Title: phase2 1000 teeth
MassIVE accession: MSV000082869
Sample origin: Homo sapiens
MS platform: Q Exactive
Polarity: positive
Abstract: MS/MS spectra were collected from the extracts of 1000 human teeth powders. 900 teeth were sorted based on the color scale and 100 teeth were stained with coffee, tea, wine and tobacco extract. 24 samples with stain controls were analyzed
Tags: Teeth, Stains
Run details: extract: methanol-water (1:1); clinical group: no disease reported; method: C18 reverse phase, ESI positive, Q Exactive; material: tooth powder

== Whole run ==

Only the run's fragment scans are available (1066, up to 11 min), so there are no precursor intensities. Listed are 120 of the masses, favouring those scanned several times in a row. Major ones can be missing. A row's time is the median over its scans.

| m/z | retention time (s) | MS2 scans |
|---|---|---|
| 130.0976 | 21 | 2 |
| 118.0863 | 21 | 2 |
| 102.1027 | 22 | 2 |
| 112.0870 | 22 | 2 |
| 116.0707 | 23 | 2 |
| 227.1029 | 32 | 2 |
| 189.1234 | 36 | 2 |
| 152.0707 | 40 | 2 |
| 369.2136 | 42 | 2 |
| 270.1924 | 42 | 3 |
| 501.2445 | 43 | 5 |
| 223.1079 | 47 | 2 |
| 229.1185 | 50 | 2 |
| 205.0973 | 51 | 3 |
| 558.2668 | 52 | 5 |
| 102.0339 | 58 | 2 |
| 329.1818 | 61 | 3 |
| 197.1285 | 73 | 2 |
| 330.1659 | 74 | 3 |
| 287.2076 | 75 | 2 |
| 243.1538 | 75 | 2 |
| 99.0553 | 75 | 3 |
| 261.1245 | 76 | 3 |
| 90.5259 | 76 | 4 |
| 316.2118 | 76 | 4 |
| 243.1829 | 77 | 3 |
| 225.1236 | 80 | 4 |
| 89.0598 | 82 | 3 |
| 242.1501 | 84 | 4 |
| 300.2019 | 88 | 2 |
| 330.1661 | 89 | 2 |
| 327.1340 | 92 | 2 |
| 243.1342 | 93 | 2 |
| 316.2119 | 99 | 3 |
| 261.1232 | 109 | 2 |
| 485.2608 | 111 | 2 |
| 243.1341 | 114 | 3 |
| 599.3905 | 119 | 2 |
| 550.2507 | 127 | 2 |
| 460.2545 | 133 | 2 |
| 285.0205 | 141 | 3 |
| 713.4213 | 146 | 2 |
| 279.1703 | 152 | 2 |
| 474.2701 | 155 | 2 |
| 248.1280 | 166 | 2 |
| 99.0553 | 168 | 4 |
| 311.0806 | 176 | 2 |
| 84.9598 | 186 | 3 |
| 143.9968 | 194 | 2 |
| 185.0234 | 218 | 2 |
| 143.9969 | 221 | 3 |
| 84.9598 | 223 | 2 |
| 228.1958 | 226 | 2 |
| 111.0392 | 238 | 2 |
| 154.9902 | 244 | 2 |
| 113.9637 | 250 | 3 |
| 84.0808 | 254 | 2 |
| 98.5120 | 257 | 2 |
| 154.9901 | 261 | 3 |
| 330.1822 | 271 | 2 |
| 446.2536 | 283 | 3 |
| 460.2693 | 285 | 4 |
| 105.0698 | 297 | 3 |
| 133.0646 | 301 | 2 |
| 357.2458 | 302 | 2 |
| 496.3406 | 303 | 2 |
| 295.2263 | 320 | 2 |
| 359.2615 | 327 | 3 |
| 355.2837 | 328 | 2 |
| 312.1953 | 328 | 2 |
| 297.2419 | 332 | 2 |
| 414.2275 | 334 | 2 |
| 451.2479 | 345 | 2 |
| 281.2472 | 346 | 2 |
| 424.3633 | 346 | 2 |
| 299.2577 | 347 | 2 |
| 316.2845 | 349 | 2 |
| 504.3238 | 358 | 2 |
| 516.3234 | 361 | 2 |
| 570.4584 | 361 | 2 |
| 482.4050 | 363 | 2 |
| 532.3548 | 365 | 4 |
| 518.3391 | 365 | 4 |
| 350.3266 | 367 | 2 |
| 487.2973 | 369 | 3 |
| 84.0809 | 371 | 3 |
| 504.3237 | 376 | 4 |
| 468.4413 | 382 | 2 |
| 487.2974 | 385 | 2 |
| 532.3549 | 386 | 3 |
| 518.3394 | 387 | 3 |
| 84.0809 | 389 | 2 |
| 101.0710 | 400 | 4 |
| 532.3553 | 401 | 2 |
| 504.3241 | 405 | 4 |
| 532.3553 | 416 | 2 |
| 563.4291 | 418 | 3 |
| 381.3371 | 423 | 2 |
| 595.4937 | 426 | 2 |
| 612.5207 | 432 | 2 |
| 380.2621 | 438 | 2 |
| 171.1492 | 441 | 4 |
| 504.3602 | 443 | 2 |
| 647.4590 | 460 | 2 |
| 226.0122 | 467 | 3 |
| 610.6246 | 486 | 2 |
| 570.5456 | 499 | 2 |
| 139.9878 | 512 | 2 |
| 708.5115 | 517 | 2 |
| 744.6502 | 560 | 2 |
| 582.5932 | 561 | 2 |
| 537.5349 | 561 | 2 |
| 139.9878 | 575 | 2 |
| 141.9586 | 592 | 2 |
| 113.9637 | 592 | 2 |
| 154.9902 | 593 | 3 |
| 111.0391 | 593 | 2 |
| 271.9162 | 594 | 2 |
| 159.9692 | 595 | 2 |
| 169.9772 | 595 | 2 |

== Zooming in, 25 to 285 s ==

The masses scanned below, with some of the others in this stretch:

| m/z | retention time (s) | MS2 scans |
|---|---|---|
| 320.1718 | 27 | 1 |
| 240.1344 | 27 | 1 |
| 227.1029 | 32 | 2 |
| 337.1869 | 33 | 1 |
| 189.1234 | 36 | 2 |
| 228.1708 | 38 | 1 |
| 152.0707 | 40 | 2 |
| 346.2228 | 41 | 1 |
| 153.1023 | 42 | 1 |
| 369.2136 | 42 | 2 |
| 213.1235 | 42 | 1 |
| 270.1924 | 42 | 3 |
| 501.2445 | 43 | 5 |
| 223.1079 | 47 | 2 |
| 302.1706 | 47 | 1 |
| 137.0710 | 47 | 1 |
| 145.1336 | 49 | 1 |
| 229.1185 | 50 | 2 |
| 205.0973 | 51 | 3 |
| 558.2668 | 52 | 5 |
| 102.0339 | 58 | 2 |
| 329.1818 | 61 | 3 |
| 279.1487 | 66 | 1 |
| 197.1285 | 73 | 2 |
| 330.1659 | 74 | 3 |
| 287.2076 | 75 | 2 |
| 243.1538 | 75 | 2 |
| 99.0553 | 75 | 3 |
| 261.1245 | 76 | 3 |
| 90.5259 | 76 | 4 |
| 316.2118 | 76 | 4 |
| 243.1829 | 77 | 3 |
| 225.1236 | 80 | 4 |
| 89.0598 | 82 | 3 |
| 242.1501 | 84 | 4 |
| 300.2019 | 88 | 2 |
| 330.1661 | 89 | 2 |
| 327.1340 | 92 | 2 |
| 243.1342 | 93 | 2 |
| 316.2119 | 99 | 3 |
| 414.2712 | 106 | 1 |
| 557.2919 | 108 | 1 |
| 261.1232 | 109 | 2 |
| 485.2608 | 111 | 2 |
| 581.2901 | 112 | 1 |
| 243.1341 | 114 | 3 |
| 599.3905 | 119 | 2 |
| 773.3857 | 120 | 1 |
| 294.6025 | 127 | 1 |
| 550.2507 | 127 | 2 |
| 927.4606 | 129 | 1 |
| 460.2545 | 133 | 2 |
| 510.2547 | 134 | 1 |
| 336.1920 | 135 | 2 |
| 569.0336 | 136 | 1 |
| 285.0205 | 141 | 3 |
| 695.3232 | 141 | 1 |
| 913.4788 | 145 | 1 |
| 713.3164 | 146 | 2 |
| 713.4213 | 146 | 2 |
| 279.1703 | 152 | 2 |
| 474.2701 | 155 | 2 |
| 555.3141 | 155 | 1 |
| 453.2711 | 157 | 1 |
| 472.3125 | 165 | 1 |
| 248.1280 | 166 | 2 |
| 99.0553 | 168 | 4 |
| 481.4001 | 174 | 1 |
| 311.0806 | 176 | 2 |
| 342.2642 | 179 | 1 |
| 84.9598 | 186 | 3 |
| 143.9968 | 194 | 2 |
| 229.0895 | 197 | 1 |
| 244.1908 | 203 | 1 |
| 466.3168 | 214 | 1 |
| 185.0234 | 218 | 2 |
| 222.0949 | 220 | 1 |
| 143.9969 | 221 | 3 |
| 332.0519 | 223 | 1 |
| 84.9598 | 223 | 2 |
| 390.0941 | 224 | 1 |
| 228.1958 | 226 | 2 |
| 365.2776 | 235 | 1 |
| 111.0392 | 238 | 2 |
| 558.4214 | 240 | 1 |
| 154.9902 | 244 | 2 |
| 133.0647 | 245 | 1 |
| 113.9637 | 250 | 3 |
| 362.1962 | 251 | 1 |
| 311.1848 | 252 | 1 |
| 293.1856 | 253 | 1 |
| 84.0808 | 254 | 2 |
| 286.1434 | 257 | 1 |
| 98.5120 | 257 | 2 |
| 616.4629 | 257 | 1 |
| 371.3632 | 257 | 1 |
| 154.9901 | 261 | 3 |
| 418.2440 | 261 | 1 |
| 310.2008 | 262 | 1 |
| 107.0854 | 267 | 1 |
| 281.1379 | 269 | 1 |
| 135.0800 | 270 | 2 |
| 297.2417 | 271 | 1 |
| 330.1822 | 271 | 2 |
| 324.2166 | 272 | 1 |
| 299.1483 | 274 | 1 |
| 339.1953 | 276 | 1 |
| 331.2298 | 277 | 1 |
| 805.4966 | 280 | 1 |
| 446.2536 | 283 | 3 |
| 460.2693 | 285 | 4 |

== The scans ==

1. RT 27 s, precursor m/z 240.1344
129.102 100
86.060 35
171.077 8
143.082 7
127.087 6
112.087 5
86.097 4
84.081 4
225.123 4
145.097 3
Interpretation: Ion formula C11H18N3O3+; adduct and structure open. A better scan would help confirm this.

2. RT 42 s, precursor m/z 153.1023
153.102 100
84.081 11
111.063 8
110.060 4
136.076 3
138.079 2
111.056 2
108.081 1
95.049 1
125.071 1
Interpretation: Assigned product ions: 136.076 C8H10NO+, 111.056 C5H7N2O+, 110.060 C6H8NO+, 108.081 C7H10N+, 95.049 C6H7O+, 84.081 C5H10N+. Ion formula C8H13N2O+; adduct and structure open.

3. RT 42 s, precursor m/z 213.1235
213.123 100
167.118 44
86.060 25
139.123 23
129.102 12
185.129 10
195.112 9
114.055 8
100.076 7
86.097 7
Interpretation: Assigned ions: 195.112 C10H15N2O2+, 185.129 C9H17N2O2+, 167.118 C9H15N2O+, 139.123 C8H15N2+, 129.102 C6H13N2O+, 86.060 C4H8NO+. Likely formula C10H16N2O3 ([M+H]+, ion C10H17N2O3+). Likely class: Carboxylic acids and derivatives.
Structure candidates for C10H16N2O3 [M+H]+, most likely first: staphyloamide B, CC(C)C1NC(=O)C2(O)CCCN2C1=O (0.21); CC(C)C1NC(=O)C2C(O)CCN2C1=O (0.04); CC(C)C1N=C(O)C2CCC(O)N2C1=O (in silico) (0.04); something else (0.71)

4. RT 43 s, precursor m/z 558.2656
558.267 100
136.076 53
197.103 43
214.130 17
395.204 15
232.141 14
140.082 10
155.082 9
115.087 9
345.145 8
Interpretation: Assigned ions: 214.130 C8H16N5O2+, 197.103 C8H13N4O2+, 136.076 C8H10NO+. Likely formula C26H35N7O7 ([M+H]+, ion C26H36N7O7+). Likely class: Polypeptides.
Structure candidates for C26H35N7O7 [M+H]+, most likely first: N=C(N)NCCCC(NC(=O)CN)C(=O)NC(Cc1ccc(O)cc1)C(=O)NC(Cc1ccc(O)cc1)C(=O)O (in silico) (0.13); something else (0.87)

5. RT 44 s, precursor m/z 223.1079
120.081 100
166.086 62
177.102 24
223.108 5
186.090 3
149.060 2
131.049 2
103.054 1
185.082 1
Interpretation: Fragments: 177.102 C10H13N2O+, 166.086 C9H12NO2+, 149.060 C9H9O2+, 131.049 C9H7O+, 120.081 C8H10N+, 103.054 C8H7+. [M+H]+, C11H14N2O3, NCC(=O)NC(Cc1ccccc1)C(=O)O, Glycyl-L-phenylalanine [level 2] A positional isomer or stereoisomer could give the same spectrum. (Carboxylic acids and derivatives)

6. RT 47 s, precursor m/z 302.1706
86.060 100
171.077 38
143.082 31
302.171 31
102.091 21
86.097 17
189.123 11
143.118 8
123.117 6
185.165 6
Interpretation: Fragments: 189.123 C8H17N2O3+, 171.077 C7H11N2O3+, 143.082 C6H11N2O2+, 102.091 C5H12NO+, 86.097 C5H12N+, 86.060 C4H8NO+. Likely formula C13H23N3O5 ([M+H]+, ion C13H24N3O5+). Likely class: Carboxylic acids and derivatives.
Structure candidates for C13H23N3O5 [M+H]+, most likely first: CC(C)CC(NC(=O)CNC(=O)C1CC(O)CN1)C(=O)O (in silico) (0.10); CCC(C)C(NC(=O)CNC(=O)C1CC(O)CN1)C(=O)O (in silico) (0.06); something else (0.84)

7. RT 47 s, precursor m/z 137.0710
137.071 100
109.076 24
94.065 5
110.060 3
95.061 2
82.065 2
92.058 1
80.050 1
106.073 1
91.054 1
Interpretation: Fragment formulas: 110.060 C6H8NO+, 109.076 C6H9N2+, 94.065 C6H8N+. Ion formula C7H9N2O+; adduct and structure open.

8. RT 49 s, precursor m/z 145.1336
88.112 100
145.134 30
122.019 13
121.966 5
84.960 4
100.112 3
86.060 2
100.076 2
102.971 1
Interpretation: Likely formula C7H16N2O ([M+H]+, ion C7H17N2O+). Likely class: Carboxylic acids and derivatives.
Structure candidates for C7H16N2O [M+H]+, most likely first: 2-amino-N-(3-methylbutyl)acetamide, CC(C)CCNC(=O)CN (in silico) (0.04); 2-amino-N-(2-methylbutyl)acetamide, CCC(C)CNC(=O)CN (in silico) (0.04); 2-amino-N-pentylacetamide, CCCCCNC(=O)CN (in silico) (0.03); something else (0.89)

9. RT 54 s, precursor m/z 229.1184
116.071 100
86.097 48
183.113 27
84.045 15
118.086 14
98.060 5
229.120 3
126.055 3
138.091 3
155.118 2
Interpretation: Peaks explained: 183.113 C9H15N2O2+, 116.071 C5H10NO2+, 86.097 C5H12N+. Likely formula C10H16N2O4 ([M+H]+, ion C10H17N2O4+). Likely class: Carboxylic acids and derivatives.
Structure candidates for C10H16N2O4 [M+H]+, most likely first: Pyroglutamylvaline, CC(C)C(NC(=O)C1CCC(=O)N1)C(=O)O (0.24); Hydroxyprolyl-Proline, O=C(O)C1CCCN1C(=O)C1CC(O)CN1 (0.03); CC(C)C(N)C(=O)N1C(=O)CCC1C(=O)O (0.03); something else (0.70)

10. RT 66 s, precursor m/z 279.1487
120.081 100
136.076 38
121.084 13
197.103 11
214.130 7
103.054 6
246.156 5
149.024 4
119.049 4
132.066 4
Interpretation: Fragments: 136.076 C8H10NO+, 120.081 C8H10N+, 103.054 C8H7+. Likely formula C18H18N2O ([M+H]+, ion C18H19N2O+).

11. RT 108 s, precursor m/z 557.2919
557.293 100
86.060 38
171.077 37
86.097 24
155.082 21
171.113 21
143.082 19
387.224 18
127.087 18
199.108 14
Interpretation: Fragments: 171.077 C7H11N2O3+, 86.060 C4H8NO+. Likely formula C24H40N6O9 ([M+H]+, ion C24H41N6O9+).

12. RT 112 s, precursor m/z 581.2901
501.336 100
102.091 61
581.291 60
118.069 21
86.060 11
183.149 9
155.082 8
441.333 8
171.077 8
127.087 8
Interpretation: Losses from the precursor: SO3 to 501.336. By mass alone: 171.077 C7H11N2O3+, 155.082 C7H11N2O2+, 127.087 C6H11N2O+, 102.091 C5H12NO+, 86.060 C4H8NO+.

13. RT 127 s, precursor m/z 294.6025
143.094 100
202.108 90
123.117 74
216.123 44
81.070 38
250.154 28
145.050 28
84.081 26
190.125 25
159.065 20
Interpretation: By mass alone: 84.081 C5H10N+, 81.070 C6H9+. Often a marker: 84.081 (lysine or pipecolate immonium); isomers are possible.

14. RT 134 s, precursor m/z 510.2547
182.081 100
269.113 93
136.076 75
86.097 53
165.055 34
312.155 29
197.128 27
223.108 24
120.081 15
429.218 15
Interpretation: By mass alone: 136.076 C8H10NO+, 120.081 C8H10N+, 86.097 C5H12N+. Often a marker: 136.076 (tyrosine immonium), 120.081 (phenylalanine immonium), 86.097 (leucine or isoleucine immonium); isomers are possible.

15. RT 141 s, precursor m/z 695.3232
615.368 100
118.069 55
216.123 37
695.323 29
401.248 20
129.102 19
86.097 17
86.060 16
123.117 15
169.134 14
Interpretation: Losses from the precursor: SO3 to 615.368. By mass alone: 129.102 C6H13N2O+, 123.117 C9H15+, 86.097 C5H12N+, 86.060 C4H8NO+. Often a marker: 86.097 (leucine or isoleucine immonium); isomers are possible.

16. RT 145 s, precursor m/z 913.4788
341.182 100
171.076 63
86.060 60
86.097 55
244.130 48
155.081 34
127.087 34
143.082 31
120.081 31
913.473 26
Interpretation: By mass alone: 171.076 C7H11N2O3+, 143.082 C6H11N2O2+, 127.087 C6H11N2O+, 86.097 C5H12N+, 86.060 C4H8NO+. Often a marker: 86.097 (leucine or isoleucine immonium); isomers are possible.

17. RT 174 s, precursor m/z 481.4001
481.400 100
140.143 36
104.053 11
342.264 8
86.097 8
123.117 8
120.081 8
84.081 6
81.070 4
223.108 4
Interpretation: Assigned product ions: 342.264 C19H36NO4+, 140.143 C9H18N+, 123.117 C9H15+, 86.097 C5H12N+. [M+H]+ of C28H52N2O4, probably Bis(2,2,6,6-tetramethyl-4-piperidyl)sebacate, CC1(C)CC(OC(=O)CCCCCCCCC(=O)OC2CC(C)(C)NC(C)(C)C2)CC(C)(C)N1. Likely class: Fatty Acyls.
Structure candidates for C28H52N2O4 [M+H]+, most likely first: Bis(2,2,6,6-tetramethyl-4-piperidyl)sebacate, CC1(C)CC(OC(=O)CCCCCCCCC(=O)OC2CC(C)(C)NC(C)(C)C2)CC(C)(C)N1 (0.76); something else (0.24)

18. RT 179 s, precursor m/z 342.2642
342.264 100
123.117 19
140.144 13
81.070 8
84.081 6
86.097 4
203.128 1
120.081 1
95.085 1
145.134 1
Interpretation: Peaks explained: 203.128 C10H19O4+, 140.144 C9H18N+, 123.117 C9H15+, 86.097 C5H12N+, 84.081 C5H10N+, 81.070 C6H9+. Ion formula C19H36NO4+; adduct and structure open. Likely class: Fatty Acyls.

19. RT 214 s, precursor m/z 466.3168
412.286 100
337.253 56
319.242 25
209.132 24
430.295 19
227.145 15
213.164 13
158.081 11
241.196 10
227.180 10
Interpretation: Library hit: glycocholic acid; C26H43NO6; [M+H]+; CC(CCC(=O)NCC(=O)O)C1CCC2C3C(O)CC4CC(O)CCC4(C)C3CC(O)C12C. Class: Steroids and steroid derivatives.

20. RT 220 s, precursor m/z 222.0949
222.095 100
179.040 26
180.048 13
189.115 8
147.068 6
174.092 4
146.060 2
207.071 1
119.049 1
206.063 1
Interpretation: Assigned ions: 180.048 C9H10NOS+, 174.092 C11H12NO+. Likely formula C12H15NOS ([M+H]+, ion C12H16NOS+).

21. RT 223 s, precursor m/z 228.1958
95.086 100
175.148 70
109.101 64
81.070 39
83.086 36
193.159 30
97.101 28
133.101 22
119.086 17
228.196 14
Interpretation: Fragment formulas: 175.148 C13H19+, 109.101 C8H13+, 95.086 C7H11+, 81.070 C6H9+. Ion formula C13H26NO2+; adduct and structure open. Likely class: Fatty Acyls.

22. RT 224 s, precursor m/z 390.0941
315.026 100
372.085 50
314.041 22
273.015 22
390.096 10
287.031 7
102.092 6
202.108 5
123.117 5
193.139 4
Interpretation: Losses from the precursor: H2O to 372.085. By mass alone: 102.092 C5H12NO+. Tentative formulas, best first: C17H16N3O8+, score 0.38; C20H17NNaO6+, score 0.27; C17H21KNO7+, score 0.18.

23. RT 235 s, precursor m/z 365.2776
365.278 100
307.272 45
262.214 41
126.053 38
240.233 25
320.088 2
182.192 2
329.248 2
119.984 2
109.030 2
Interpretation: Assigned ions: 307.272 C17H36N2NaO+, 262.214 C15H29NNaO+. Lauramidopropyl betaine, CCCCCCCCCCCC(=O)NCCC[N+](C)(C)CC(=O)[O-] or a close isomer (C19H38N2O3, [M+Na]+). Likely class: Carboxylic acids and derivatives.

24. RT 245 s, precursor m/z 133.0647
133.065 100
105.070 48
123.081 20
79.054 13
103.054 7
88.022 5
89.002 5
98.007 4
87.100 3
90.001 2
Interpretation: Fragment formulas: 105.070 C8H9+, 103.054 C8H7+, 79.054 C6H7+. Ion formula C9H9O+; adduct and structure open. Likely class: Benzene and substituted derivatives.

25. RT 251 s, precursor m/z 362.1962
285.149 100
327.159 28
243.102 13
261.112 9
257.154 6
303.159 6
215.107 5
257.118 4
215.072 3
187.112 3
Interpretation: Fragment formulas: 327.159 C20H23O4+, 303.159 C18H23O4+, 285.149 C18H21O3+, 261.112 C15H17O4+, 257.154 C17H21O2+, 243.102 C15H15O3+. Ion formula C20H28NO5+; adduct and structure open.

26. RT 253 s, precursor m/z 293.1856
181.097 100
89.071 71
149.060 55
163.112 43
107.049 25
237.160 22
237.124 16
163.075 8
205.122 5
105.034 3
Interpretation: Assigned product ions: 237.160 C13H21N2O2+, 181.097 C9H13N2O2+, 163.112 C11H15O+, 149.060 C9H9O2+, 107.049 C7H7O+, 89.071 C3H9N2O+. Likely formula C16H24N2O3 ([M+H]+, ion C16H25N2O3+). Likely class: Benzene and substituted derivatives.
Structure candidates for C16H24N2O3 [M+H]+, most likely first: CCC(=O)NNC(=O)CCc1ccc(O)c(C(C)(C)C)c1 (in silico) (0.19); something else (0.81)

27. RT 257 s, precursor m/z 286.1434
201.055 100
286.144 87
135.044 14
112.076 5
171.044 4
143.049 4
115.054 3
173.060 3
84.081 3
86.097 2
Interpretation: Peaks explained: 201.055 C12H9O3+, 171.044 C11H7O2+, 143.049 C10H7O+, 135.044 C8H7O2+, 115.054 C9H7+, 112.076 C6H10NO+. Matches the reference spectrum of Piperine. Formula C17H19NO3, ion [M+H]+, structure O=C(C=CC=Cc1ccc2c(c1)OCO2)N1CCCCC1. Isomers are not excluded. Belongs to Alkaloids and derivatives.

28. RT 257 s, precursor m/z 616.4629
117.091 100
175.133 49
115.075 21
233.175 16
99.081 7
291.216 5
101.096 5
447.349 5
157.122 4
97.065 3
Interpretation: Assigned product ions: 291.216 C15H31O5+, 233.175 C12H25O4+, 175.133 C9H19O3+, 117.091 C6H13O2+, 115.075 C6H11O2+, 99.081 C6H11O+. PPG (10), CC(O)COC(C)COC(C)COC(C)COC(C)COC(C)COC(C)COC(C)COC(C)COC(C)CO or a close isomer (C30H62O11, [M+NH4]+). Likely class: Organooxygen compounds.
Structure candidates for C30H62O11 [M+NH4]+, most likely first: PPG (10), CC(O)COC(C)COC(C)COC(C)COC(C)COC(C)COC(C)COC(C)COC(C)COC(C)CO (0.48); CC(O)COC(C)COC(C)COC(C)COC(C)COCC(C)OCC(C)OCC(C)OCC(C)OCC(C)O (0.10); something else (0.42)

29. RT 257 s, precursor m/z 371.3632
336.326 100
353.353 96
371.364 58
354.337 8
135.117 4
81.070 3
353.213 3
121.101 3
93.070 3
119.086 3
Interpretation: Fragment formulas: 353.353 C22H45N2O+, 336.326 C22H42NO+. Likely formula C22H46N2O2 ([M+H]+, ion C22H47N2O2+).
Structure candidates for C22H46N2O2 [M+H]+, most likely first: CCCCCCC(O)CCCCCCCCCCC(=O)NCCCCN (in silico) (0.15); something else (0.85)

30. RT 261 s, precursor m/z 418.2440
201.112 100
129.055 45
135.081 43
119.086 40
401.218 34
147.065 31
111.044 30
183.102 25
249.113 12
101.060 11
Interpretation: Ion formula C20H36NO8+; adduct and structure open.

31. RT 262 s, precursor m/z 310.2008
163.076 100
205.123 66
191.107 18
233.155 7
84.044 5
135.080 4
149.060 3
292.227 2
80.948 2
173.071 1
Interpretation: Tentative composition C17H28NO4+. This ion alone may not settle the call.

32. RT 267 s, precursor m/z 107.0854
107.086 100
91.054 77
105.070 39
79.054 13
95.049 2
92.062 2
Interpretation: Assigned ions: 91.054 C7H7+, 79.054 C6H7+. Ion formula C8H11+; adduct and structure open.
Structure candidates for C8H12O [M+H-H2O]+, most likely first: 2,5-dimethylcyclohexa-2,4-dien-1-ol, CC1=CC=C(C)C(O)C1 (0.07); 1,5-dimethylcyclohexa-2,4-dien-1-ol, CC1=CC=CC(C)(O)C1 (0.06); 1,4-dimethylcyclohexa-2,4-dien-1-ol, CC1=CCC(C)(O)C=C1 (0.05); something else (0.82)

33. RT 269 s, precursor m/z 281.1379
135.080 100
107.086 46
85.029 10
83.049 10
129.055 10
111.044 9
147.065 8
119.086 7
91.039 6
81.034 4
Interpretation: Assigned product ions: 135.080 C9H11O+, 107.086 C8H11+. Ion formula C15H21O5+; adduct and structure open.
Structure candidates for C15H22O6 [M+H-H2O]+, most likely first: Cc1ccc(C2OC(CO)C(O)C(C(O)CO)O2)cc1C (0.09); Cc1ccc(C2OCC(O)C(C(O)C(O)CO)O2)c(C)c1 (0.05); something else (0.86)

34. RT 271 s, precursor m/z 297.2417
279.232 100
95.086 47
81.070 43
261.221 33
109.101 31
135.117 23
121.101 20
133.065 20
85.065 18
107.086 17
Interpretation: Peaks explained: 279.232 C18H31O2+, 95.086 C7H11+, 81.070 C6H9+. Ion formula C18H33O3+; adduct and structure open.

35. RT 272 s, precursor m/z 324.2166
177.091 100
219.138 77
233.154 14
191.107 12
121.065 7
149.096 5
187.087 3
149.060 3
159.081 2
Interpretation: Assigned ions: 233.154 C15H21O2+, 219.138 C14H19O2+, 191.107 C12H15O2+, 177.091 C11H13O2+, 149.096 C10H13O+, 121.065 C8H9O+. Ion formula C18H30NO4+; adduct and structure open.

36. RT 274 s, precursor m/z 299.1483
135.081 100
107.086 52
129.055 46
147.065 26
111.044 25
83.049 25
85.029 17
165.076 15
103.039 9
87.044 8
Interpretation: Fragments: 135.081 C9H11O+, 107.086 C8H11+. Likely formula C15H22O6 ([M+H]+, ion C15H23O6+).
Structure candidates for C15H22O6 [M+H]+, most likely first: Cc1ccc(C2OCC(O)C(C(O)C(O)CO)O2)cc1C (0.11); Cc1ccc(C2OC(CO)C(O)C(C(O)CO)O2)cc1C (0.08); Cc1ccc(C2OCC(O)C(C(O)C(O)CO)O2)c(C)c1 (0.06); something else (0.75)

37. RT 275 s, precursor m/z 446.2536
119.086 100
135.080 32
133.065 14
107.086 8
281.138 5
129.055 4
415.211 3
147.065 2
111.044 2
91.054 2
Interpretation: Fragments: 135.080 C9H11O+, 133.065 C9H9O+, 119.086 C9H11+, 107.086 C8H11+. Likely formula C25H32O6 ([M+NH4]+, ion C25H36NO6+).
Structure candidates for C25H32O6 [M+NH4]+, most likely first: Cc1ccc(C2OC(C(O)CO)C3OC(c4ccc(C)c(C)c4)OC(C)C3O2)cc1C (0.13); Cc1ccc(C2OC3COC(c4ccc(C(C)C)cc4)OC3C(C(O)CO)O2)cc1C (0.09); Cc1ccc(C2OCC3OC(c4ccc(C(C)C)cc4)OC(C(O)CO)C3O2)cc1C (0.05); something else (0.73)

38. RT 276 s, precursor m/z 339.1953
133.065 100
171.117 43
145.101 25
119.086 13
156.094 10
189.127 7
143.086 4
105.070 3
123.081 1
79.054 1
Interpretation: Assigned ions: 171.117 C13H15+, 145.101 C11H13+, 133.065 C9H9O+. Ion formula C22H27O3+; adduct and structure open. Likely class: Benzene and substituted derivatives.

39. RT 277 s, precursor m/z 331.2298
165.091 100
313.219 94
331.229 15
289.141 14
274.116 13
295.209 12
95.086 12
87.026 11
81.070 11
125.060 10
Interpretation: Losses from the precursor: H2O to 313.219, 2 H2O to 295.209. Likely formula C18H34O3S ([M+H]+, ion C18H35O3S+). A better scan would help confirm this.

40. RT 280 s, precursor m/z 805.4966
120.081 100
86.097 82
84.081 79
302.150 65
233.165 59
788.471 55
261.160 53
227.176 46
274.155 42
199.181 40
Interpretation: Losses from the precursor: NH3 to 788.471. Peaks explained: 120.081 C8H10N+, 86.097 C5H12N+, 84.081 C5H10N+. Tentative composition C43H65N8O7+.

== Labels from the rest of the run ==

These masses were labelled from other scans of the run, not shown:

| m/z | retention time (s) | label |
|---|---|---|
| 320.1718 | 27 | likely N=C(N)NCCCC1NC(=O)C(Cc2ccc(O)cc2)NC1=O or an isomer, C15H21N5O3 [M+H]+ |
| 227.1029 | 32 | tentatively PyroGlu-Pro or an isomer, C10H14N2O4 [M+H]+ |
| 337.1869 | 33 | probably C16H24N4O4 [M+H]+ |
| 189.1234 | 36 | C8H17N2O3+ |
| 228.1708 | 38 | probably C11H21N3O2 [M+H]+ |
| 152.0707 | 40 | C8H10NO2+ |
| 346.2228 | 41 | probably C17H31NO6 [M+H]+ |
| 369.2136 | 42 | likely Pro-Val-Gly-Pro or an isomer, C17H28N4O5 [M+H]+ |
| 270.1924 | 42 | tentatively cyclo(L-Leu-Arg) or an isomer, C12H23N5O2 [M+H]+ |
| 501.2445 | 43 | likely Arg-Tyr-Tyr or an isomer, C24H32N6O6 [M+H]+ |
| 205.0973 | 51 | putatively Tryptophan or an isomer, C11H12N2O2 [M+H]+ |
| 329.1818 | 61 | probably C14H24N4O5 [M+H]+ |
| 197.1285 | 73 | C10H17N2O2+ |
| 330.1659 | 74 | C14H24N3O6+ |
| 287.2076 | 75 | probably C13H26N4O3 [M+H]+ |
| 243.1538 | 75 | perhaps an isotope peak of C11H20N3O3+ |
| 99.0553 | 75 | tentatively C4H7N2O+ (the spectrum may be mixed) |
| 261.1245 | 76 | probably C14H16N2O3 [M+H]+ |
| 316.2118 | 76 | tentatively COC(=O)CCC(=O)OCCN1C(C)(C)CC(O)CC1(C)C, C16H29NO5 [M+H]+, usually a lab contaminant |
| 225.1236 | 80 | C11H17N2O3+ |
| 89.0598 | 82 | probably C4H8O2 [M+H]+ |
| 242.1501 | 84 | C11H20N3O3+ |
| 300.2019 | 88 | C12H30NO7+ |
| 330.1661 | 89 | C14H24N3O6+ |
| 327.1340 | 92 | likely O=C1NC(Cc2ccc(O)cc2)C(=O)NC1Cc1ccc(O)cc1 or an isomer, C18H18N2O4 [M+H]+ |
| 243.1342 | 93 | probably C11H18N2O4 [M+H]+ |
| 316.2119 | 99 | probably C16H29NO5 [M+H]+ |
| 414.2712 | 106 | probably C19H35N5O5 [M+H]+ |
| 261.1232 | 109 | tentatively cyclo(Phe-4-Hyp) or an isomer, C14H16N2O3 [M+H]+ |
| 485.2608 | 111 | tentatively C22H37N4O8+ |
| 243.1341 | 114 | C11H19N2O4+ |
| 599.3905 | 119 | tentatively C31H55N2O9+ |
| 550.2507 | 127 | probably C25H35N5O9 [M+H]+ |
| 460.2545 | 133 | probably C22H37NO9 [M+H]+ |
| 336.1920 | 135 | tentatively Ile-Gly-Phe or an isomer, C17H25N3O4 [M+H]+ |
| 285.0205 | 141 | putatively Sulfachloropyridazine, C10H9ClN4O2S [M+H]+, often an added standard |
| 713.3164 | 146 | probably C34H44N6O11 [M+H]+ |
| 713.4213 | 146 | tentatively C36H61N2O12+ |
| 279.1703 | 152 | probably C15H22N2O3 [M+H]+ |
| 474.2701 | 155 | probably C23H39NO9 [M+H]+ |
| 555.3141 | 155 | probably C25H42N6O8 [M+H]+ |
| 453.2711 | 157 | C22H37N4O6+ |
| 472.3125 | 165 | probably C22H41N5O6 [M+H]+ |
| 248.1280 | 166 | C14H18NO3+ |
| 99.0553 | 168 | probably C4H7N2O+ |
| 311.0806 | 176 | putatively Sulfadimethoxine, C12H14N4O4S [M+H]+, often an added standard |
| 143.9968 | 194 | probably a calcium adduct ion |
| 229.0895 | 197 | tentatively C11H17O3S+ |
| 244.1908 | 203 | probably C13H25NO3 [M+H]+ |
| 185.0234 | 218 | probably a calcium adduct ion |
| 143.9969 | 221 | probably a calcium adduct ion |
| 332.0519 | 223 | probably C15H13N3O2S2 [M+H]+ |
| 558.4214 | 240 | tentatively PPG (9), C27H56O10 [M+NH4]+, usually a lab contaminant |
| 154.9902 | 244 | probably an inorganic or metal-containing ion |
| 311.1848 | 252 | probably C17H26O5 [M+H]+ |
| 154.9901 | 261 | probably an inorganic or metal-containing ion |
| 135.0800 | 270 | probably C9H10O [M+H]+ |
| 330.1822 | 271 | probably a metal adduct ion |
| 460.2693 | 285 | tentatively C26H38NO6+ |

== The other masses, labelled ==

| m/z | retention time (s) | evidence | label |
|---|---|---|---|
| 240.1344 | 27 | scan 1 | probably C11H18N3O3+ |
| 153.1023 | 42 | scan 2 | C8H13N2O+ |
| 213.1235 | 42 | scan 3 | probably C10H16N2O3 [M+H]+ |
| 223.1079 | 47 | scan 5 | putatively Glycyl-L-phenylalanine, C11H14N2O3 [M+H]+ |
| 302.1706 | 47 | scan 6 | probably C13H23N3O5 [M+H]+ |
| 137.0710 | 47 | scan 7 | C7H9N2O+ |
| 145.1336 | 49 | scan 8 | probably C7H16N2O [M+H]+ |
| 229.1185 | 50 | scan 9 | probably C10H16N2O4 [M+H]+ |
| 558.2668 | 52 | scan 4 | probably C26H35N7O7 [M+H]+ |
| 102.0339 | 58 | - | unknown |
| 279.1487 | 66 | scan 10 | probably C18H18N2O [M+H]+ |
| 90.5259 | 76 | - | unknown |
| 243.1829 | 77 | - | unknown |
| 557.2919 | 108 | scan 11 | probably C24H40N6O9 [M+H]+ |
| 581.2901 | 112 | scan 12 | unknown |
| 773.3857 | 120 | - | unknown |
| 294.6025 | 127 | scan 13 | unknown |
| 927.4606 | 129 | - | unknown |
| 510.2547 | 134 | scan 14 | unknown |
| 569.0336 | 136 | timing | probably [2M+H]+ of the molecule that gives 285.0205 (putatively Sulfachloropyridazine), often an added standard |
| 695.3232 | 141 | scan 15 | unknown |
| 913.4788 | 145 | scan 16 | unknown |
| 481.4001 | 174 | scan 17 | likely Bis(2,2,6,6-tetramethyl-4-piperidyl)sebacate, C28H52N2O4 [M+H]+, usually a lab contaminant |
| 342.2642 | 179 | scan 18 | C19H36NO4+ |
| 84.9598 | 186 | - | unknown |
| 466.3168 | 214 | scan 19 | putatively glycocholic acid, C26H43NO6 [M+H]+ |
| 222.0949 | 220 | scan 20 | probably C12H15NOS [M+H]+ |
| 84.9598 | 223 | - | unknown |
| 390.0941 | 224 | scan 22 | unknown |
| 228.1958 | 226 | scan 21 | C13H26NO2+ |
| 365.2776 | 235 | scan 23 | Lauramidopropyl betaine or an isomer, C19H38N2O3 [M+Na]+, usually a lab contaminant |
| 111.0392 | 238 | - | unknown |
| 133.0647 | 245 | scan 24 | C9H9O+ |
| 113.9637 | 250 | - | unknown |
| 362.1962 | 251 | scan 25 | C20H28NO5+ |
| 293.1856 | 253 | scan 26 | probably C16H24N2O3 [M+H]+ |
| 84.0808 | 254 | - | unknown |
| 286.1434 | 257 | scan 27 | putatively Piperine, C17H19NO3 [M+H]+ |
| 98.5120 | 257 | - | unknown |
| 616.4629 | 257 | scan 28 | PPG (10) or an isomer, C30H62O11 [M+NH4]+, usually a lab contaminant |
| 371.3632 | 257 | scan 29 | probably C22H46N2O2 [M+H]+ |
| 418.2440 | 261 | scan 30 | C20H36NO8+ |
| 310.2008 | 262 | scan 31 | tentatively C17H28NO4+ |
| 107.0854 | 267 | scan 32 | C8H11+ |
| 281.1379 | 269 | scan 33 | C15H21O5+ |
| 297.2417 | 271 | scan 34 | C18H33O3+ |
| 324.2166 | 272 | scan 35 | C18H30NO4+ |
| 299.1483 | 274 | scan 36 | probably C15H22O6 [M+H]+ |
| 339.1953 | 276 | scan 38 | C22H27O3+ |
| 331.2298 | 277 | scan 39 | probably C18H34O3S [M+H]+ |
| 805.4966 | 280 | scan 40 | tentatively C43H65N8O7+ |
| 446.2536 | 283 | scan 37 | probably C25H32O6 [M+NH4]+ |

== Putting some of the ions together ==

- At 141 s, 2 masses probably come from one molecule, putatively Sulfachloropyridazine (C10H9ClN4O2S), often an added standard: 285.0205 [M+H]+ and 569.0336 [2M+H]+.